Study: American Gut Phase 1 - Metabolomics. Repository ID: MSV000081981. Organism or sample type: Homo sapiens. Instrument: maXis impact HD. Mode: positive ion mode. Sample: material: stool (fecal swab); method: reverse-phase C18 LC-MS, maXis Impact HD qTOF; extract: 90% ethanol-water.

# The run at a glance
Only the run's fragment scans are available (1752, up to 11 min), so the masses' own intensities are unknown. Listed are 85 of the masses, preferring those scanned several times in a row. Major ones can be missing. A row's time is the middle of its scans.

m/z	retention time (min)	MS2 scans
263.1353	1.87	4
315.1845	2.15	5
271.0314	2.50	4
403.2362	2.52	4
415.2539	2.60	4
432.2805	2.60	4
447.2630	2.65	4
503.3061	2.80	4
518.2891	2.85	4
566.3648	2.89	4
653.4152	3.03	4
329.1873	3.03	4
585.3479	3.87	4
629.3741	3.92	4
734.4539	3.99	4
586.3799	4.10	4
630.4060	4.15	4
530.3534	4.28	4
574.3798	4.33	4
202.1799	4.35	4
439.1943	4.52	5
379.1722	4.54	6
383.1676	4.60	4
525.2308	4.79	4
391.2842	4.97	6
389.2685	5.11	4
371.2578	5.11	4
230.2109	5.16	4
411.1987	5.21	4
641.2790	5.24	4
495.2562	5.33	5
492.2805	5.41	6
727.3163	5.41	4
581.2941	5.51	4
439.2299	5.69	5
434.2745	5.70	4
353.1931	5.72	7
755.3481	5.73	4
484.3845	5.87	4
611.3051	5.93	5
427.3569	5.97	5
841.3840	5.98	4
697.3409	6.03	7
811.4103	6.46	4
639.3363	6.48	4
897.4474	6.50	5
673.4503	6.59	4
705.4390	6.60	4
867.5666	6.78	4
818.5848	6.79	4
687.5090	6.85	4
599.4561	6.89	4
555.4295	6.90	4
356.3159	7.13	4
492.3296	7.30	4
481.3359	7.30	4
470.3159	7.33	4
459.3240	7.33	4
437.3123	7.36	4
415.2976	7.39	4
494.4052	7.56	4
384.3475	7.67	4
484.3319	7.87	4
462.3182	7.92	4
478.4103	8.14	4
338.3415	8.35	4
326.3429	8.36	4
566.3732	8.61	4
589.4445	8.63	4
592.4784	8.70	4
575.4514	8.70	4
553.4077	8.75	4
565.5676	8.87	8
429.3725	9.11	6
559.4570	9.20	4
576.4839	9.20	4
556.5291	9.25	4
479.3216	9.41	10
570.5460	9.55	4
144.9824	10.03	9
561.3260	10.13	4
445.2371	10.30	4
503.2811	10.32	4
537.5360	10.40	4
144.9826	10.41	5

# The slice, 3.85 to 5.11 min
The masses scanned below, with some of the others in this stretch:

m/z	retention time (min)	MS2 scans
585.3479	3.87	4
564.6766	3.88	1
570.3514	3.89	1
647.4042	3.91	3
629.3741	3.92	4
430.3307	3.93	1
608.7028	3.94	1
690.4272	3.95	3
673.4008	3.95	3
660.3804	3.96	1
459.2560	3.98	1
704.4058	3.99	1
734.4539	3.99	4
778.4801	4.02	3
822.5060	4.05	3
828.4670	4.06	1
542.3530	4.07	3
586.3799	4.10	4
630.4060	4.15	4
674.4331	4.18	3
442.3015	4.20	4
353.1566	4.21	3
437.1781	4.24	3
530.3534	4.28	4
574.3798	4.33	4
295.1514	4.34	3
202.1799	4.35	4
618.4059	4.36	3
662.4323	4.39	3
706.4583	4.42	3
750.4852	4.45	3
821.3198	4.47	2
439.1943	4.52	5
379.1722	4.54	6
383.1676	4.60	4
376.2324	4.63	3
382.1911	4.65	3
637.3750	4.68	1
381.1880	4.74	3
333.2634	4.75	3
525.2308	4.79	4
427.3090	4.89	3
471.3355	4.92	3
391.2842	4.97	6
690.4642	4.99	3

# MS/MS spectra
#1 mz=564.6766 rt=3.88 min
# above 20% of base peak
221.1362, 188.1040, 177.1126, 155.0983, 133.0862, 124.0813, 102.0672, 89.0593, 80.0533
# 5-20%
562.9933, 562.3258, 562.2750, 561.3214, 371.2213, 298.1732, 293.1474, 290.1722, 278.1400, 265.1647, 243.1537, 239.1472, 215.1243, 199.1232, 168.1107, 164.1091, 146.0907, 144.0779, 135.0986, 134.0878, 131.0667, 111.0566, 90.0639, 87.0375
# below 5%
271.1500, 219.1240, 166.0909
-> Small ions: 133.0862 C6H13O3+, 89.0593 C4H9O2+.

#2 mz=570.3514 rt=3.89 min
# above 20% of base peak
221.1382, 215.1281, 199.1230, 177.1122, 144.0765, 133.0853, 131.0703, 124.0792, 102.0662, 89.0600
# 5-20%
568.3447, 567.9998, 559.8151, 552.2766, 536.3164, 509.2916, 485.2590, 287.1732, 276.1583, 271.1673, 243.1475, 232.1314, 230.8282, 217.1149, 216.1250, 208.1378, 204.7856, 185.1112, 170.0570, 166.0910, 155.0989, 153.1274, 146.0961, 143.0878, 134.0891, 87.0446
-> Ion formula probably C30H53NO7P+. A better scan would help confirm this.
Peak formulas, by exact mass: 509.2916 = C27H44NO6P+• | 276.1583 = C16H22NO3+ | 232.1314 = C14H18NO2+ | 215.1281 = C11H19O4+ | 170.0570 = C4H13NO4P+ | 153.1274 = C10H17O+ | 146.0961 = C10H12N+ | 131.0703 = C6H11O3+ | 87.0446 = C4H7O2+

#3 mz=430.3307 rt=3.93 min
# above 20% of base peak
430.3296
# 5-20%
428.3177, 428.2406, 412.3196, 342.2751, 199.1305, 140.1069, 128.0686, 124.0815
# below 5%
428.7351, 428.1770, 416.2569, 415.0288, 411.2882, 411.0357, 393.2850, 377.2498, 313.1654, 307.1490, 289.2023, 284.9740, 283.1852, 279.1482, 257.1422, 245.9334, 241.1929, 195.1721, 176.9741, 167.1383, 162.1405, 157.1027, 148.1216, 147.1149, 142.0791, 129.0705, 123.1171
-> Ion formula probably C27H44NO3+.

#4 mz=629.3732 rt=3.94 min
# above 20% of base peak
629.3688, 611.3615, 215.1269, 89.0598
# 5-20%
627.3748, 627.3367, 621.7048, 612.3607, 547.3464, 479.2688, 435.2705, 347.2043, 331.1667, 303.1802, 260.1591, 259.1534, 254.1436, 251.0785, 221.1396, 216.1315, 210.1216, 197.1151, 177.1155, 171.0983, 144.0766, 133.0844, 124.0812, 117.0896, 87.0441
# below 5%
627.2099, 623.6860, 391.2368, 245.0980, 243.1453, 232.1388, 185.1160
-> Likely formula C29H56O14 ([M+H]+, ion C29H57O14+). A better scan would help confirm this.
Peak formulas, by exact mass: 629.3688 = C29H57O14+ precursor | 611.3615 = C29H55O13+ | 547.3464 = C28H51O10+ | 347.2043 = C17H31O7+ | 331.1667 = C23H23O2+ | 303.1802 = C15H27O6+ | 259.1534 = C13H23O5+ | 215.1269 = C11H19O4+ | 185.1160 = C10H17O3+ | 89.0598 = C4H9O2+ | 87.0441 = C4H7O2+
Possible structures for C29H56O14 [M+H]+ (probability): C#CCOCCOCCOCCOCCOCCOCCOCCOCCOCCOCCOCCOCCOCCO, p=0.35 | something else, p=0.65

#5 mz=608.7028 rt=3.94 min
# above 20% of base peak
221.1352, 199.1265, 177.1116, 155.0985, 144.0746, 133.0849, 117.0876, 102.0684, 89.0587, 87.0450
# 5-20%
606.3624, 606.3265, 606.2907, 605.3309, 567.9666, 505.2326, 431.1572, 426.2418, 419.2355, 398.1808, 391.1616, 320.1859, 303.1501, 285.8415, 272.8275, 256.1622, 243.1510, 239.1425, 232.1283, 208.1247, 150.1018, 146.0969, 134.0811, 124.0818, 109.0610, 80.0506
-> Small ions: 150.1018 C8H12N3+, 146.0969 C10H12N+, 134.0811 C5H12NO3+, 89.0587 C4H9O2+.

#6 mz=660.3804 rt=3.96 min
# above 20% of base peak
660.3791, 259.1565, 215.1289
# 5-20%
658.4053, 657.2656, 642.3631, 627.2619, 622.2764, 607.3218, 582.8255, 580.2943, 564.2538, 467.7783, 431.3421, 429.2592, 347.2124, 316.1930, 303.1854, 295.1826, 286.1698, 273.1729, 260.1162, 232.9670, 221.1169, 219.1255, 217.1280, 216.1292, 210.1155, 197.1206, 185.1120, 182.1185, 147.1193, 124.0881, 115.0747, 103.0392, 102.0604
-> Ion formula probably C27H59NNaO15+. This ion alone may not settle the call.
Peak formulas, by exact mass: 660.3791 = C27H59NNaO15+ precursor | 642.3631 = C27H57NNaO14+ | 259.1565 = C16H21NO2+• | 221.1169 = C13H17O3+ | 219.1255 = C13H17NO2+• | 197.1206 = C14H15N+• | 115.0747 = C6H11O2+ | 103.0392 = C4H7O3+

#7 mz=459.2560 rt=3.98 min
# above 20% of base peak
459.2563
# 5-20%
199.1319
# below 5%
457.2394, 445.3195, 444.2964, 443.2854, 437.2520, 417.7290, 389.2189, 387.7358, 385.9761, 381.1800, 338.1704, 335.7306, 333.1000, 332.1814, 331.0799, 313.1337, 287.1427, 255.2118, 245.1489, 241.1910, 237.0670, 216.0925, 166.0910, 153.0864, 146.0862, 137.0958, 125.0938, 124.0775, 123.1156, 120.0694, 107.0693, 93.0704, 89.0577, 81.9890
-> Small ions: 107.0693 C4H11O3+, 93.0704 C7H9+.

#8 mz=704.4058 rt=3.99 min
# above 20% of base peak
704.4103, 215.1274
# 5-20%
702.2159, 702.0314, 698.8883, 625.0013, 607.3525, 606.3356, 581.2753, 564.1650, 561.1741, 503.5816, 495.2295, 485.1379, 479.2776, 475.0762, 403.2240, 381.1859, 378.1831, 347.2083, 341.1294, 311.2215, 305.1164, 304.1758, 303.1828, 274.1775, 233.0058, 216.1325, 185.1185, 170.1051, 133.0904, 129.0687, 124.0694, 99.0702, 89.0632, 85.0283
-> Small ions: 129.0687 C10H9+, 85.0283 C4H5O2+.

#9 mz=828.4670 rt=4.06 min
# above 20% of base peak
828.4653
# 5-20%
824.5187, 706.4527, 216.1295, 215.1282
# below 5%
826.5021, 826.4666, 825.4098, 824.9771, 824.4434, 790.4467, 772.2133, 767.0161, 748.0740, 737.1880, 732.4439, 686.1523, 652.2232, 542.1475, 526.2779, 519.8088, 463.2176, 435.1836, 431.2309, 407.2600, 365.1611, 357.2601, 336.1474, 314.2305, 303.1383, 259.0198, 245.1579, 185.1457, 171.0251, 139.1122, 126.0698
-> Small ions: 139.1122 C9H15O+.

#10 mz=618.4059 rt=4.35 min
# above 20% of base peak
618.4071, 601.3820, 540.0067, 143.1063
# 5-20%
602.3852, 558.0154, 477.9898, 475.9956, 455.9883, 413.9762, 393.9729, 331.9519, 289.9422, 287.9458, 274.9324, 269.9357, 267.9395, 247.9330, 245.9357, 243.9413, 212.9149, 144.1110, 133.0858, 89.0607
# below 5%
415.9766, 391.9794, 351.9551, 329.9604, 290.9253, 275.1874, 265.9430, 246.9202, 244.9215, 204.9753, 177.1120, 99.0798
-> Likely formula C28H56O13 ([M+NH4]+, ion C28H60NO13+).
Peak formulas, by exact mass: 618.4071 = C28H60NO13+ precursor | 601.3820 = C28H57O13+ | 143.1063 = C8H15O2+ | 133.0858 = C6H13O3+ | 99.0798 = C6H11O+
Possible structures for C28H56O13 [M+NH4]+ (probability): CCCCCC(=O)OCCOCCOCCOCCOCCOCCOCCOCCOCCOCCOCCO, p=0.50 | CCC(C)(C)C(=O)OCCOCCOCCOCCOCCOCCOCCOCCOCCOCCOCCO, p=0.10 | something else, p=0.40

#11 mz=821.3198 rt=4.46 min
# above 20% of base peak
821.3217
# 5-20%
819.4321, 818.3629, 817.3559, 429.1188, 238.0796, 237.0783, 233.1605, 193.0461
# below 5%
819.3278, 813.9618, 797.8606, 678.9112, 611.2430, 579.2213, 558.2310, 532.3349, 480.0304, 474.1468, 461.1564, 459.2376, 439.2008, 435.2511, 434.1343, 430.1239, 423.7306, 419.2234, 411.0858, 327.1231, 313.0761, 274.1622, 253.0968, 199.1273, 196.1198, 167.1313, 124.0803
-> No annotation.

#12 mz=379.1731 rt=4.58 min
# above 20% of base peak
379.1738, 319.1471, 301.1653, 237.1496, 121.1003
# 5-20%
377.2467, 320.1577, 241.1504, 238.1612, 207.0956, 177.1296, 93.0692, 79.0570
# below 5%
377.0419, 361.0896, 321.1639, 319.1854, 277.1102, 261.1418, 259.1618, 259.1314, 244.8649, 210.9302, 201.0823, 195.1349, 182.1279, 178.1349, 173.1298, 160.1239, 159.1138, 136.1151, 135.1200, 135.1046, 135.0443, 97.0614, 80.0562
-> Likely formula C18H28O7 ([M+Na]+, ion C18H28NaO7+).
Peak formulas, by exact mass: 379.1738 = C18H28NaO7+ precursor | 320.1577 = C16H25NaO5+• | 301.1653 = C15H25O6+ | 195.1349 = C10H20NaO2+ | 135.0443 = C8H7O2+ | 121.1003 = C9H13+ | 97.0614 = C4H10NaO+ | 93.0692 = C7H9+

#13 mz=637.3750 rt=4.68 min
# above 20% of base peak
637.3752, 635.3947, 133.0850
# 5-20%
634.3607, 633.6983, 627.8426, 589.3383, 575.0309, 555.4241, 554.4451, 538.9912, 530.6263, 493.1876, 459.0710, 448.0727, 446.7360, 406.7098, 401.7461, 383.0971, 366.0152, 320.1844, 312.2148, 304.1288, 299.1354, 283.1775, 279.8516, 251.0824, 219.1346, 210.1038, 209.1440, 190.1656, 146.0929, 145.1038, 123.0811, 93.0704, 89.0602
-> Small ions: 123.0811 C8H11O+, 93.0704 C7H9+, 89.0602 C4H9O2+.

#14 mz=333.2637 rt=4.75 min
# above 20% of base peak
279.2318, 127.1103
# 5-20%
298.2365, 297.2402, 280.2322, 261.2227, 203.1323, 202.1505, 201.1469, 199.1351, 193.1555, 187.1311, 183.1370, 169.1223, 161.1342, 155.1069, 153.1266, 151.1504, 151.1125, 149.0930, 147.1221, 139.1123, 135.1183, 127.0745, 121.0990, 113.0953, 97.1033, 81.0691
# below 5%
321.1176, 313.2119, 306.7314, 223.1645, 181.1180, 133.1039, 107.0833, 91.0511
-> Likely formula C18H36O5 ([M+H]+, ion C18H37O5+). Class: Fatty Acyls.
Peak formulas, by exact mass: 297.2402 = C18H33O3+ | 279.2318 = C18H31O2+ | 201.1469 = C11H21O3+ | 183.1370 = C11H19O2+ | 169.1223 = C10H17O2+ | 155.1069 = C9H15O2+ | 153.1266 = C10H17O+ | 139.1123 = C9H15O+ | 127.0745 = C7H11O2+ | 113.0953 = C7H13O+ | 81.0691 = C6H9+
Possible structures for C18H36O5 [M+H]+ (probability): 10,11,12-trihydroxyoctadecanoic acid, CCCCCCC(O)C(O)C(O)CCCCCCCCC(=O)O, p=0.09 | 9,11,12-trihydroxyoctadecanoic acid, CCCCCCC(O)C(O)CC(O)CCCCCCCC(=O)O, p=0.04 | 9,10,12-trihydroxyoctadecanoic acid, CCCCCCC(O)CC(O)C(O)CCCCCCCC(=O)O, p=0.04 | Isophloionolic acid, O=C(O)CCCCCCCC(O)C(O)CCCCCCCCO, p=0.03 | something else, p=0.80

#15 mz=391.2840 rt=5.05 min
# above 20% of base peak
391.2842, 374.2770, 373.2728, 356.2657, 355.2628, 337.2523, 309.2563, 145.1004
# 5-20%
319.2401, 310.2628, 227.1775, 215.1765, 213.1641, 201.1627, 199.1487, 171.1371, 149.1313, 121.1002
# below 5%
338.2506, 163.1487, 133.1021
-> Formula C24H38O4, ion [M+H]+. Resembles 12-Ketolithocholic acid (CC(CCC(=O)O)C1CCC2C3CCC4CC(O)CCC4(C)C3CC(=O)C12C) but not peak for peak; possibly an isomer. Compound class: Steroids and steroid derivatives.
Peak formulas, by exact mass: 391.2842 = C24H39O4+ precursor | 373.2728 = C24H37O3+ | 355.2628 = C24H35O2+ | 337.2523 = C24H33O+ | 319.2401 = C24H31+ | 309.2563 = C23H33+ | 213.1641 = C16H21+ | 201.1627 = C15H21+ | 199.1487 = C15H19+ | 163.1487 = C12H19+ | 149.1313 = C11H17+ | 145.1004 = C11H13+

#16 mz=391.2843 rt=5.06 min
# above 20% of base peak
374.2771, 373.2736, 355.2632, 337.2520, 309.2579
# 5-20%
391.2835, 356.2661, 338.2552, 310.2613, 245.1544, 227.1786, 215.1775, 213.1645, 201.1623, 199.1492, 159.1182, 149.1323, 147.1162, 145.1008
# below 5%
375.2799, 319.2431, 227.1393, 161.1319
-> C24H38O4, [M+H]+: 12-Ketolithocholic acid or an isomer (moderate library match). CC(CCC(=O)O)C1CCC2C3CCC4CC(O)CCC4(C)C3CC(=O)C12C.
Peak formulas, by exact mass: 391.2835 = C24H39O4+ precursor | 373.2736 = C24H37O3+ | 355.2632 = C24H35O2+ | 337.2520 = C24H33O+ | 319.2431 = C24H31+ | 309.2579 = C23H33+ | 245.1544 = C16H21O2+ | 227.1786 = C17H23+ | 213.1645 = C16H21+ | 201.1623 = C15H21+ | 161.1319 = C12H17+ | 149.1323 = C11H17+ | 145.1008 = C11H13+

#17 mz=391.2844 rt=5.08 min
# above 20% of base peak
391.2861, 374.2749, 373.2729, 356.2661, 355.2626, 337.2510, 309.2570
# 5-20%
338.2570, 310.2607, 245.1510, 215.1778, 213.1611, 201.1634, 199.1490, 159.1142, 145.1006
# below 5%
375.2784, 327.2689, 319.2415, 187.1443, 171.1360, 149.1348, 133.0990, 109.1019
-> [M+H]+ of C24H38O4. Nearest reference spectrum 12-Ketolithocholic acid, CC(CCC(=O)O)C1CCC2C3CCC4CC(O)CCC4(C)C3CC(=O)C12C; the fit is partial, so an isomer is as likely.
Peak formulas, by exact mass: 391.2861 = C24H39O4+ precursor | 373.2729 = C24H37O3+ | 355.2626 = C24H35O2+ | 337.2510 = C24H33O+ | 327.2689 = C23H35O+ | 319.2415 = C24H31+ | 309.2570 = C23H33+ | 215.1778 = C16H23+ | 201.1634 = C15H21+ | 145.1006 = C11H13+

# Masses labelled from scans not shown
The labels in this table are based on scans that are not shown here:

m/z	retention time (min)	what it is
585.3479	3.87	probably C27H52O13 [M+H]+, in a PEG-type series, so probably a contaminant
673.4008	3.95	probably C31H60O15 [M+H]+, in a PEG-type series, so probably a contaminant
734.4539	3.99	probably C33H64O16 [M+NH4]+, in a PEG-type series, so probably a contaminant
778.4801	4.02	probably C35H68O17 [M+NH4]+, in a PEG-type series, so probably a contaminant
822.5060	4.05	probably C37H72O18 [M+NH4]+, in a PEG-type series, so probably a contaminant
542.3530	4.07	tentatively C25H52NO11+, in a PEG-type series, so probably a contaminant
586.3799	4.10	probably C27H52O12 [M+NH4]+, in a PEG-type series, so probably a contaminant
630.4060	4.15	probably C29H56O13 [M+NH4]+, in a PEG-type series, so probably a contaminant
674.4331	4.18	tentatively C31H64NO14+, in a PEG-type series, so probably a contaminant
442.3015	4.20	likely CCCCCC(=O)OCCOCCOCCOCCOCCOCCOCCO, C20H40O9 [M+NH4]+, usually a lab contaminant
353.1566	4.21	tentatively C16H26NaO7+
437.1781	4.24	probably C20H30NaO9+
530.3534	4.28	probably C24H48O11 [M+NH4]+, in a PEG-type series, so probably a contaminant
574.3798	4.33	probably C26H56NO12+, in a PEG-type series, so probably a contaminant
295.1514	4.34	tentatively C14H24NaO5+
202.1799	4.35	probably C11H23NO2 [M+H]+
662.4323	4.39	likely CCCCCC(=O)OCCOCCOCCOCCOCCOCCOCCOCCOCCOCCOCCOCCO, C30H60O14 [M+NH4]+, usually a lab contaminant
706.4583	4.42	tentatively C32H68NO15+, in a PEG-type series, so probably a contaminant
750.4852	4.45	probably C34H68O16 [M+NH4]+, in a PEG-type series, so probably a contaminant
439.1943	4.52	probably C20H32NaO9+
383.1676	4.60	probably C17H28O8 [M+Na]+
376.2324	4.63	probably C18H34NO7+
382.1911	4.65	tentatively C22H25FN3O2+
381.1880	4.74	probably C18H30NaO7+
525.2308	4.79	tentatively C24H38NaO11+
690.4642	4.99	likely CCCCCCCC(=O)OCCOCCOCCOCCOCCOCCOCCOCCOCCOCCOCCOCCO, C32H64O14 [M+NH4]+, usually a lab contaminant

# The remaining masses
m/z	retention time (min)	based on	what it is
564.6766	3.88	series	likely a PEG-type polymer or detergent, one of a series with steps of C2H4O
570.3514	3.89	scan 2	tentatively C30H53NO7P+
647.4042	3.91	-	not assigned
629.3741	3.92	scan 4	probably C29H56O14 [M+H]+, in a PEG-type series, so probably a contaminant
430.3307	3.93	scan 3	tentatively C27H44NO3+
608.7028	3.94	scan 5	not assigned
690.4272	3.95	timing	probably [M+NH4]+ of the molecule that gives 673.4008 (C31H60O15), in a PEG-type series, so probably a contaminant
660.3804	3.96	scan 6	tentatively C27H59NNaO15+
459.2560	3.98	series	likely a PEG-type polymer or detergent, one of a series with steps of C2H4O
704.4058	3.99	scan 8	not assigned
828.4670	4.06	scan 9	not assigned
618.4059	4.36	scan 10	probably C28H56O13 [M+NH4]+, in a PEG-type series, so probably a contaminant
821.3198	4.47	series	likely a PEG-type polymer or detergent, one of a series with steps of C2H4O
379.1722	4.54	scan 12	probably C18H28O7 [M+Na]+
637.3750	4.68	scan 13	not assigned
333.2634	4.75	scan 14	probably C18H36O5 [M+H]+
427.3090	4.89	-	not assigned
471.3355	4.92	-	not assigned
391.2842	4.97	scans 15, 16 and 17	tentatively 12-Ketolithocholic acid or an isomer, C24H38O4 [M+H]+

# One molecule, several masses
- At 3.95 min, 2 masses probably come from one molecule, C31H60O15, in a PEG-type series, so probably a contaminant: 673.4008 [M+H]+ and 690.4272 [M+NH4]+.